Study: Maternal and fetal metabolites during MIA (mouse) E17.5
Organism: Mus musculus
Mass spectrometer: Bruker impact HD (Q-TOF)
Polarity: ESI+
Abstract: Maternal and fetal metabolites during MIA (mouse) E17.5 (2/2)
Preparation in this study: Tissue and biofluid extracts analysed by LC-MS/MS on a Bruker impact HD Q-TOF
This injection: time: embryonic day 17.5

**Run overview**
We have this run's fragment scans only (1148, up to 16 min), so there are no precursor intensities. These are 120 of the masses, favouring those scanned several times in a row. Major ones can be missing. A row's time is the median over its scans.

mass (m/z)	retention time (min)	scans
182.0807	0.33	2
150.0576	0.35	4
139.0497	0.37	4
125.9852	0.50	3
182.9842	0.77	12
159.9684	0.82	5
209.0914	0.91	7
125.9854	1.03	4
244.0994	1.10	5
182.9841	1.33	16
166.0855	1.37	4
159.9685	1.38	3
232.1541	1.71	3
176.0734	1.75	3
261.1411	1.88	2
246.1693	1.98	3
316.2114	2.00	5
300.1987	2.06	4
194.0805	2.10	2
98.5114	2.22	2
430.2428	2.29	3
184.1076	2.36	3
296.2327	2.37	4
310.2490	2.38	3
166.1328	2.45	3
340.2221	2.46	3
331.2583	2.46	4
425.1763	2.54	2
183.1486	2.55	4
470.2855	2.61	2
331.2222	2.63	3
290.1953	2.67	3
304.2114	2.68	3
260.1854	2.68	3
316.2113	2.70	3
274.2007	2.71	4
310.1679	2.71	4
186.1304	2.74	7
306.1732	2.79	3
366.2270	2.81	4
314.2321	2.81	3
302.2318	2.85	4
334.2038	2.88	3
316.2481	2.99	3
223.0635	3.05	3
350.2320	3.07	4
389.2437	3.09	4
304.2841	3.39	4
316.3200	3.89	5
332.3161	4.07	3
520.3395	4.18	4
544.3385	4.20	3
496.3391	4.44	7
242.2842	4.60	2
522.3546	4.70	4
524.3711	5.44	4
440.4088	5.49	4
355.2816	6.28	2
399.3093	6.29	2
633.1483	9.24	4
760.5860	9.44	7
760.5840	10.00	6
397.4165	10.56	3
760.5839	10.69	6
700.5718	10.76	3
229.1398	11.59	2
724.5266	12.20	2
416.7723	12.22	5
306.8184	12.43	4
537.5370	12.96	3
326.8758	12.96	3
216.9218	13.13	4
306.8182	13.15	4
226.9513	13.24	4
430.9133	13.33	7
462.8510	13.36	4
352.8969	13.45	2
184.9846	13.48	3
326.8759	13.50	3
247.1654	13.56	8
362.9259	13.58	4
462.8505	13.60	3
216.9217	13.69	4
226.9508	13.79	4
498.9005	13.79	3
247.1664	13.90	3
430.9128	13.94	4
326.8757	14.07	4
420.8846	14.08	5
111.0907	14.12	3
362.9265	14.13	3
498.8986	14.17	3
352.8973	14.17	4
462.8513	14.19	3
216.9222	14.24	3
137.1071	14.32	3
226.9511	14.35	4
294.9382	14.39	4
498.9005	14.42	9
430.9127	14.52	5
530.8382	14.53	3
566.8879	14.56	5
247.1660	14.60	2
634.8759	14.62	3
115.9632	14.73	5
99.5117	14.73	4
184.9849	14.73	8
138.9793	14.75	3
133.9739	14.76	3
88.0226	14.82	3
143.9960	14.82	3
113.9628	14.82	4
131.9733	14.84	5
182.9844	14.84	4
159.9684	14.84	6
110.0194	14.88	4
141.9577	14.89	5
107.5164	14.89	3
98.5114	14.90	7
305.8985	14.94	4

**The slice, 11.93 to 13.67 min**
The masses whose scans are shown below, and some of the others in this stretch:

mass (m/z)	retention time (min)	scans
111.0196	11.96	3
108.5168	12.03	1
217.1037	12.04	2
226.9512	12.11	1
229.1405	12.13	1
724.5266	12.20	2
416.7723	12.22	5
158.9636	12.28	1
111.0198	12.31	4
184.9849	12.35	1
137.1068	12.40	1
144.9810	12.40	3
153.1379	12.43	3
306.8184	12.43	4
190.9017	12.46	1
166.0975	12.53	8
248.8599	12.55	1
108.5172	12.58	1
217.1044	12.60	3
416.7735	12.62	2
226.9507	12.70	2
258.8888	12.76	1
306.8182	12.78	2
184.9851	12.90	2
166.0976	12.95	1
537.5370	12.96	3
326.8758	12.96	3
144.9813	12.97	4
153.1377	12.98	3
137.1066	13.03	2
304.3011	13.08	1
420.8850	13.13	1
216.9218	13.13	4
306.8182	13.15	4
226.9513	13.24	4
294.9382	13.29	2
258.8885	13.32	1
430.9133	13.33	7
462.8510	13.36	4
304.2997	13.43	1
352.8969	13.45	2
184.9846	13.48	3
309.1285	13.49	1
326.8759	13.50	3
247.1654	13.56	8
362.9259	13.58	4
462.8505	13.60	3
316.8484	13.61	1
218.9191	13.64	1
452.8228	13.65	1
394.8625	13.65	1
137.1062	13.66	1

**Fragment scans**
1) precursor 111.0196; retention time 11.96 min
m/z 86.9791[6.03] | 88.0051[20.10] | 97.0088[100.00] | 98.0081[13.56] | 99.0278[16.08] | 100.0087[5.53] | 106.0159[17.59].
Ion formula probably C2H8O3P+. A better scan would help confirm this. Some main peaks are unassigned, so the spectrum may be mixed.

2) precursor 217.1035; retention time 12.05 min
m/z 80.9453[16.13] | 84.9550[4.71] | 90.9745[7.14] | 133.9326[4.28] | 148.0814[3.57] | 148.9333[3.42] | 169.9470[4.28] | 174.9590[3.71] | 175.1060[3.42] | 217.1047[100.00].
Reads as inorganic or metal-containing ion. A better scan would help confirm this.

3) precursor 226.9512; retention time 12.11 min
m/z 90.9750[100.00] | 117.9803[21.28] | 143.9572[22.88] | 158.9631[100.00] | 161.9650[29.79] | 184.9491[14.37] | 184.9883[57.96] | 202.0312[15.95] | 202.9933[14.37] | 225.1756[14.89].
Reads as salt cluster ion.

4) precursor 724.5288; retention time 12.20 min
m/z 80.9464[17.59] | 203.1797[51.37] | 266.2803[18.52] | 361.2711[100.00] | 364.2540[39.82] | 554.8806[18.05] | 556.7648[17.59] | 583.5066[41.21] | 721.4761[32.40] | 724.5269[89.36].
C41H75NO7P+; most likely C41H71O7P as [M+NH4]+. No structure assigned.

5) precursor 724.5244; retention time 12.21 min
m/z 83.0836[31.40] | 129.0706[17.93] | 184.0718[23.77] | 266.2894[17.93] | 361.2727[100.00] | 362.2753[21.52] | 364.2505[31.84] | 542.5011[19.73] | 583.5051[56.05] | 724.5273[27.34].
Ion formula probably C41H75NO7P+.

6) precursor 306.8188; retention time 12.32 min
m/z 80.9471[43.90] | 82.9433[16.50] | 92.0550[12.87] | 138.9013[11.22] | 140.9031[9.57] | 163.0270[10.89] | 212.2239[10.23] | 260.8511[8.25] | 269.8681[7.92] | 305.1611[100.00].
Reads as inorganic or metal-containing ion. A better scan would help confirm this.

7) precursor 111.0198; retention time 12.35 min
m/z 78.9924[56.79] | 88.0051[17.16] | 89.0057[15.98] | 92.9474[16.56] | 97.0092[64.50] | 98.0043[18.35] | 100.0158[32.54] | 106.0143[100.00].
Ion formula probably C2H8O3P+. A better scan would help confirm this. Some main peaks are unassigned, so the spectrum may be mixed.

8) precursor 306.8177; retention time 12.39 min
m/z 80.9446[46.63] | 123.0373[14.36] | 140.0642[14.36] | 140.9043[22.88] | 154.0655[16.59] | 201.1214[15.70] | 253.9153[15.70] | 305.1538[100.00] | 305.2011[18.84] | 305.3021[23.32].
Reads as inorganic or metal-containing ion. A better scan would help confirm this.

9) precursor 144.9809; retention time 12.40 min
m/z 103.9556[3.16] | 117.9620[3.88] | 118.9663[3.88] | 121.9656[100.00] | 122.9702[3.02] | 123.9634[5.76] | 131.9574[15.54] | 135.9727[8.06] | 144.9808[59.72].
Reads as inorganic or metal-containing ion.

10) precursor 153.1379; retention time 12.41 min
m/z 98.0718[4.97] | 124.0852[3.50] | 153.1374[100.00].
Ion formula probably C9H17N2+. A better scan would help confirm this.

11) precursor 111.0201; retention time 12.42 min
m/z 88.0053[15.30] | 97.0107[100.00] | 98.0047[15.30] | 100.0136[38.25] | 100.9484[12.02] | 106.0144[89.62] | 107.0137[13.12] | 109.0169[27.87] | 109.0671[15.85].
Ion formula probably C2H8O3P+. A better scan would help confirm this. Some main peaks are unassigned, so the spectrum may be mixed.

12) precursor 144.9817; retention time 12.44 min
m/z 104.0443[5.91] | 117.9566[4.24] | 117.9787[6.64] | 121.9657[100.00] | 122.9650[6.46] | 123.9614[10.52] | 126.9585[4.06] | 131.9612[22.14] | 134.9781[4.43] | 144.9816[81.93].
Reads as inorganic or metal-containing ion.

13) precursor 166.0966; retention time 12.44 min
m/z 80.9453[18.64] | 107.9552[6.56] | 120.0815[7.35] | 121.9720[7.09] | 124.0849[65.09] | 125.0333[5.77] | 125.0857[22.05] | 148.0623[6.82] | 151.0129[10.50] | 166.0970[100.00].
Composition C8H12N3O+; not identified further. A better scan would help confirm this.

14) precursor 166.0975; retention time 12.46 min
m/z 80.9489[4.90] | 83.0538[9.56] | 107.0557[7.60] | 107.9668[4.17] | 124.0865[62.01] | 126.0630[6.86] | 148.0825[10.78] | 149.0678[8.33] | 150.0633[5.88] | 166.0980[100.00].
C8H12N3O+; most likely C8H11N3O as [M+H]+. No structure assigned.
Peak assignments:
166.0980 precursor
124.0865 C6H10N3+ (loss of C2H2O)
Ranked candidates for C8H11N3O [M+H]+:
N-(2,4-diaminophenyl)acetamide, CC(=O)Nc1ccc(N)cc1N (0.12)
CC(=O)Nc1cc(C)cc(N)n1 (in silico) (0.05)
CC(=O)Nc1c(N)cccc1N (in silico) (0.04)
none of these (0.79)

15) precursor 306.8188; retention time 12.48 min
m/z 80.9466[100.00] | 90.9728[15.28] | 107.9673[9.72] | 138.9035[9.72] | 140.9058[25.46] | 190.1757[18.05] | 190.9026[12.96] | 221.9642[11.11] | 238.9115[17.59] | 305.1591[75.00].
Reads as inorganic or metal-containing ion.

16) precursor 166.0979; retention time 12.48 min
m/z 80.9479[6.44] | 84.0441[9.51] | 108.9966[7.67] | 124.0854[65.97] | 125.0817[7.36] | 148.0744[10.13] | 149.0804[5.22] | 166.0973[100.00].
Ion formula probably C8H12N3O+. A better scan would help confirm this.

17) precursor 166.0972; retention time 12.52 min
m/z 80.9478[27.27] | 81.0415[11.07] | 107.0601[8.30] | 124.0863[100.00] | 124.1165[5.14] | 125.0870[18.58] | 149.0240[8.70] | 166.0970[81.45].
C8H12N3O+; most likely C8H11N3O as [M+H]+. No structure assigned. A better scan would help confirm this.
Peak assignments:
166.0970 precursor
124.0863 C6H10N3+ (loss of C2H2O)
107.0601 C6H7N2+ (loss of C2H5NO)

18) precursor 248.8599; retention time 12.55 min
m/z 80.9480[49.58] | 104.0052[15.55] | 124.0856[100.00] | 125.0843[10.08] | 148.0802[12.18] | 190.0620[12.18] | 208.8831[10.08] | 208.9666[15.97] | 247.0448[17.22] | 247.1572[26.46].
Reads as inorganic or metal-containing ion. A better scan would help confirm this.

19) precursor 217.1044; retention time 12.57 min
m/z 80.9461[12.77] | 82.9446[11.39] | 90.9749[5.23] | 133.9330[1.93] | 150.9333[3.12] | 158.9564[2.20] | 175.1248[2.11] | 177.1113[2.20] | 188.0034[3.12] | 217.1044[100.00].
Reads as inorganic or metal-containing ion.

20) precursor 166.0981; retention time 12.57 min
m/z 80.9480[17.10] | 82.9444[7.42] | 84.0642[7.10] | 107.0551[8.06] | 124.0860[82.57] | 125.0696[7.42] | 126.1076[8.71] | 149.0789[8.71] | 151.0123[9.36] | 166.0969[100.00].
C8H12N3O+; most likely C8H11N3O as [M+H]+. No structure assigned. A better scan would help confirm this.
Peak assignments:
166.0969 precursor
125.0696 C6H9N2O+ (loss of C2H3N)
124.0860 C6H10N3+ (loss of C2H2O)

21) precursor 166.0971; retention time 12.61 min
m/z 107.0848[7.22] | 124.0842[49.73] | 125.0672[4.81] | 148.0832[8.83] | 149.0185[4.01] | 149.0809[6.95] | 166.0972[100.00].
Ion formula probably C8H12N3O+. A better scan would help confirm this.

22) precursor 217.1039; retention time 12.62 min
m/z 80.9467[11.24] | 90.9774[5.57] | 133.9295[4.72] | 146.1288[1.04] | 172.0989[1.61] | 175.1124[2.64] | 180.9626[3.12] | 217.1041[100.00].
Reads as inorganic or metal-containing ion.

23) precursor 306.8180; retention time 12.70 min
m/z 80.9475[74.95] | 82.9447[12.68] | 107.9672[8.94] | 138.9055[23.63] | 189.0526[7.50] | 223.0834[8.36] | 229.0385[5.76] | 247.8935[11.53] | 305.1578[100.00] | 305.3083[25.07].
Reads as inorganic or metal-containing ion.

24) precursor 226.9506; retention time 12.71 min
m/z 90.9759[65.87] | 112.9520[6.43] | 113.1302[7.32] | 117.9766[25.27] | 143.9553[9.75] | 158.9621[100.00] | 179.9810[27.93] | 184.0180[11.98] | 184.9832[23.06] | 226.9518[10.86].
Reads as salt cluster ion. A better scan would help confirm this.

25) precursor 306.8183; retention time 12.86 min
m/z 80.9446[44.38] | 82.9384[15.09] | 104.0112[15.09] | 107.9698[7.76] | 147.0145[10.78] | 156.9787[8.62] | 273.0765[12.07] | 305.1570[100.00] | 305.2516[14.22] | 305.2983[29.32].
Reads as inorganic or metal-containing ion. A better scan would help confirm this.

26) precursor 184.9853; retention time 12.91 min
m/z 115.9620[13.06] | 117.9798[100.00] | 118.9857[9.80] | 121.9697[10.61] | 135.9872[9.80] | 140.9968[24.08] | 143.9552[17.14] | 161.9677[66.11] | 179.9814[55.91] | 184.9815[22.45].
Reads as inorganic or metal-containing ion.

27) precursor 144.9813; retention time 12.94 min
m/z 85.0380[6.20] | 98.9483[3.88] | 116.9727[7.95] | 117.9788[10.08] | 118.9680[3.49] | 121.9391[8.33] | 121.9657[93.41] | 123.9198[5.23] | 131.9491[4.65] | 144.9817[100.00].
Reads as inorganic or metal-containing ion. A better scan would help confirm this.

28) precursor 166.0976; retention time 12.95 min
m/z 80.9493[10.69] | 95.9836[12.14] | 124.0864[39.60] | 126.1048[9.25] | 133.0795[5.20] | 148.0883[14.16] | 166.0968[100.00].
C8H12N3O+; most likely C8H11N3O as [M+H]+. No structure assigned.
Peak assignments:
166.0968 precursor
148.0883 C8H10N3+ (loss of H2O)
124.0864 C6H10N3+ (loss of C2H2O)
Ranked candidates for C8H11N3O [M+H]+:
CC(=O)Nc1cc(C)cc(N)n1 (in silico) (0.05)
CC(=O)Nc1c(N)cccc1N (in silico) (0.03)
CC(=O)Nc1ccc(C)c(N)n1 (in silico) (0.03)
none of these (0.89)

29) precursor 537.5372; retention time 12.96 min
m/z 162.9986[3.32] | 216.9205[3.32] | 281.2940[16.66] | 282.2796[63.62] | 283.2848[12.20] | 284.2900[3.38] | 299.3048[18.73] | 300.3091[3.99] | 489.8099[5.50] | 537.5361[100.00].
[M+H]+ of C34H68N2O2; a weak lead is N-[2-(hexadecanoylamino)ethyl]hexadecanamide, CCCCCCCCCCCCCCCC(=O)NCCNC(=O)CCCCCCCCCCCCCCC or something close to it. A better scan would help confirm this.
Peak assignments:
537.5361 precursor
299.3048 C18H39N2O+
282.2796 C18H36NO+
281.2940 C18H37N2+

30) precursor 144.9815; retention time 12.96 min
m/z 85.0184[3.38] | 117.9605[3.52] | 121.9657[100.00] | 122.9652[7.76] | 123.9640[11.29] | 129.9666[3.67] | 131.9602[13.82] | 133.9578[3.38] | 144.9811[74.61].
Reads as inorganic or metal-containing ion.

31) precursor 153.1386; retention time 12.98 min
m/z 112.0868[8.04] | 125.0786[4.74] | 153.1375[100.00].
Ion formula probably C9H17N2+. A better scan would help confirm this.

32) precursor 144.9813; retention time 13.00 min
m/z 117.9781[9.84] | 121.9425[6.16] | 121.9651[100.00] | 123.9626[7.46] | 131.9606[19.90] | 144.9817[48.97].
Reads as inorganic or metal-containing ion.

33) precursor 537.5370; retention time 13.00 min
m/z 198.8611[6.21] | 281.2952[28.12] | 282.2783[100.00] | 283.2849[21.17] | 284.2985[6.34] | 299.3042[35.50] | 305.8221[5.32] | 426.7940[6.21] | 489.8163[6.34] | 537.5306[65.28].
[M+H]+ of C34H68N2O2; a weak lead is N-[2-(hexadecanoylamino)ethyl]hexadecanamide, CCCCCCCCCCCCCCCC(=O)NCCNC(=O)CCCCCCCCCCCCCCC or something close to it. A better scan would help confirm this.
Peak assignments:
537.5306 precursor
299.3042 C18H39N2O+
282.2783 C18H36NO+
281.2952 C18H37N2+

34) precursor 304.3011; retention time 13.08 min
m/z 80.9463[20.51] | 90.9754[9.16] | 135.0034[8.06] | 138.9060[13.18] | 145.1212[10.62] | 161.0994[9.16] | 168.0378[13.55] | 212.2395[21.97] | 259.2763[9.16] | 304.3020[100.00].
Ion formula probably C21H38N+.

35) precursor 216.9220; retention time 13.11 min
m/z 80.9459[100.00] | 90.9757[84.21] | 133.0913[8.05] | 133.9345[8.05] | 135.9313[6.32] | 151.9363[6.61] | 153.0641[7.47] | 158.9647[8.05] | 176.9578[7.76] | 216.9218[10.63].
Reads as inorganic or metal-containing ion.

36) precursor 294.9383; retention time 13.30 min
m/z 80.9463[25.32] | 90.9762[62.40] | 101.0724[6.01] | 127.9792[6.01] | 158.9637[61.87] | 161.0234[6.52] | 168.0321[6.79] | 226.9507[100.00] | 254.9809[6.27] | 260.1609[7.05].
Reads as salt cluster ion.

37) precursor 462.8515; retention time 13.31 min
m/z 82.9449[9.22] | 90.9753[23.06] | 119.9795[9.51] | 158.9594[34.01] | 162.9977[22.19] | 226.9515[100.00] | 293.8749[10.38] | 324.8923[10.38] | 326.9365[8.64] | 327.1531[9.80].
Reads as inorganic or metal-containing ion. A better scan would help confirm this.

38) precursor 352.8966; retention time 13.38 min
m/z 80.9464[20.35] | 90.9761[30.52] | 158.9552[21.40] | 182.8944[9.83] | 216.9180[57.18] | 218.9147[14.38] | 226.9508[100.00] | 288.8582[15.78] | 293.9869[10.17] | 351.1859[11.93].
Reads as inorganic or metal-containing ion. A better scan would help confirm this.

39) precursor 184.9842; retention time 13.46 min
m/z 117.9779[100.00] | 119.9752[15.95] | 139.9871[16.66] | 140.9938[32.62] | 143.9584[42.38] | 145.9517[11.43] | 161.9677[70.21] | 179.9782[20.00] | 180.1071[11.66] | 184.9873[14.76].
Reads as inorganic or metal-containing ion.

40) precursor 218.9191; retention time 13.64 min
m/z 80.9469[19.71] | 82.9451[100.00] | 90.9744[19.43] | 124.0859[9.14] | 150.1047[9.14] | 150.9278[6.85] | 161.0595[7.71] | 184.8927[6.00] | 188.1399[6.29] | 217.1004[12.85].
Ion formula probably C3HCl2F3NaO2+.
Peak assignments:
90.9744 C3HClF+
82.9451 CHCl2+
Ranked candidates for C3HCl2F3O2 [M+Na]+:
dichloromethyl 2,2,2-trifluoroacetate, O=C(OC(Cl)Cl)C(F)(F)F (0.36)
none of these (0.64)

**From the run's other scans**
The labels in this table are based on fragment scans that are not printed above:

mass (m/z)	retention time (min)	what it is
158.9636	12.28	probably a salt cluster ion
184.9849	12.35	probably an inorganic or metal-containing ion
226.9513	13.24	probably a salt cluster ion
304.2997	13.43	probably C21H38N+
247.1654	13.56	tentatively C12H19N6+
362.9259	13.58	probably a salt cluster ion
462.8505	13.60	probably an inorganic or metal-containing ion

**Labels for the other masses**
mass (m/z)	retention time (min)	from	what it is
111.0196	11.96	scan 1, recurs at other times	tentatively C2H8O3P+ (the spectrum may be mixed) (perhaps background, or a peak's tail)
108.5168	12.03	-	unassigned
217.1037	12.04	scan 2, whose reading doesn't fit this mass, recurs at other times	unassigned (perhaps background, or a peak's tail)
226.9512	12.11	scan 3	probably a salt cluster ion
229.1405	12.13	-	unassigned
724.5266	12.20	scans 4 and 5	probably C41H71O7P [M+NH4]+
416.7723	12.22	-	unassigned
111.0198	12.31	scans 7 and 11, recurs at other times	tentatively C2H8O3P+ (the spectrum may be mixed) (perhaps background, or a peak's tail)
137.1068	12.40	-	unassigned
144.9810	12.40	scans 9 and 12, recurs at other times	probably an inorganic or metal-containing ion (perhaps background, or a peak's tail)
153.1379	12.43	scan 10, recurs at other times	tentatively C9H17N2+ (perhaps background, or a peak's tail)
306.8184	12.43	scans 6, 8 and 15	probably an inorganic or metal-containing ion
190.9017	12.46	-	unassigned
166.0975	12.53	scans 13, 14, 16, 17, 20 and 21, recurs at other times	probably C8H11N3O [M+H]+ (perhaps background, or a peak's tail)
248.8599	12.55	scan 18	probably an inorganic or metal-containing ion
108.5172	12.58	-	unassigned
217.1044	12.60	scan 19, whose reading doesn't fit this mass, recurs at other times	unassigned (perhaps background, or a peak's tail)
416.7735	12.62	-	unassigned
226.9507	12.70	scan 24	probably a salt cluster ion
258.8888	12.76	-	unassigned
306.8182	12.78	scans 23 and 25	probably an inorganic or metal-containing ion
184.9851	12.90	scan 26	probably an inorganic or metal-containing ion
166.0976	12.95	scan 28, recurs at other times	probably C8H11N3O [M+H]+ (perhaps background, or a peak's tail)
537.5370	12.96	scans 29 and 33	tentatively N-[2-(hexadecanoylamino)ethyl]hexadecanamide or an isomer, C34H68N2O2 [M+H]+, usually a lab contaminant
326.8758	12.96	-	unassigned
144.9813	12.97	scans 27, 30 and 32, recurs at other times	probably an inorganic or metal-containing ion (perhaps background, or a peak's tail)
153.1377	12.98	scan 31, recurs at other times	tentatively C9H17N2+ (perhaps background, or a peak's tail)
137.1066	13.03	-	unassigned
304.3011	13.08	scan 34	tentatively C21H38N+
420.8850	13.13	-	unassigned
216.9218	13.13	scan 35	probably an inorganic or metal-containing ion
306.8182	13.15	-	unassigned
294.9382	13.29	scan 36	probably a salt cluster ion
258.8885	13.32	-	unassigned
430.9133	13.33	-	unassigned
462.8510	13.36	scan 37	probably an inorganic or metal-containing ion
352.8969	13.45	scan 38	probably an inorganic or metal-containing ion
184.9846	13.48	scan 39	probably an inorganic or metal-containing ion
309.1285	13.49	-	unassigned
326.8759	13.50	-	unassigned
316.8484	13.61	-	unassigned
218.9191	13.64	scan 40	tentatively C3HCl2F3NaO2+
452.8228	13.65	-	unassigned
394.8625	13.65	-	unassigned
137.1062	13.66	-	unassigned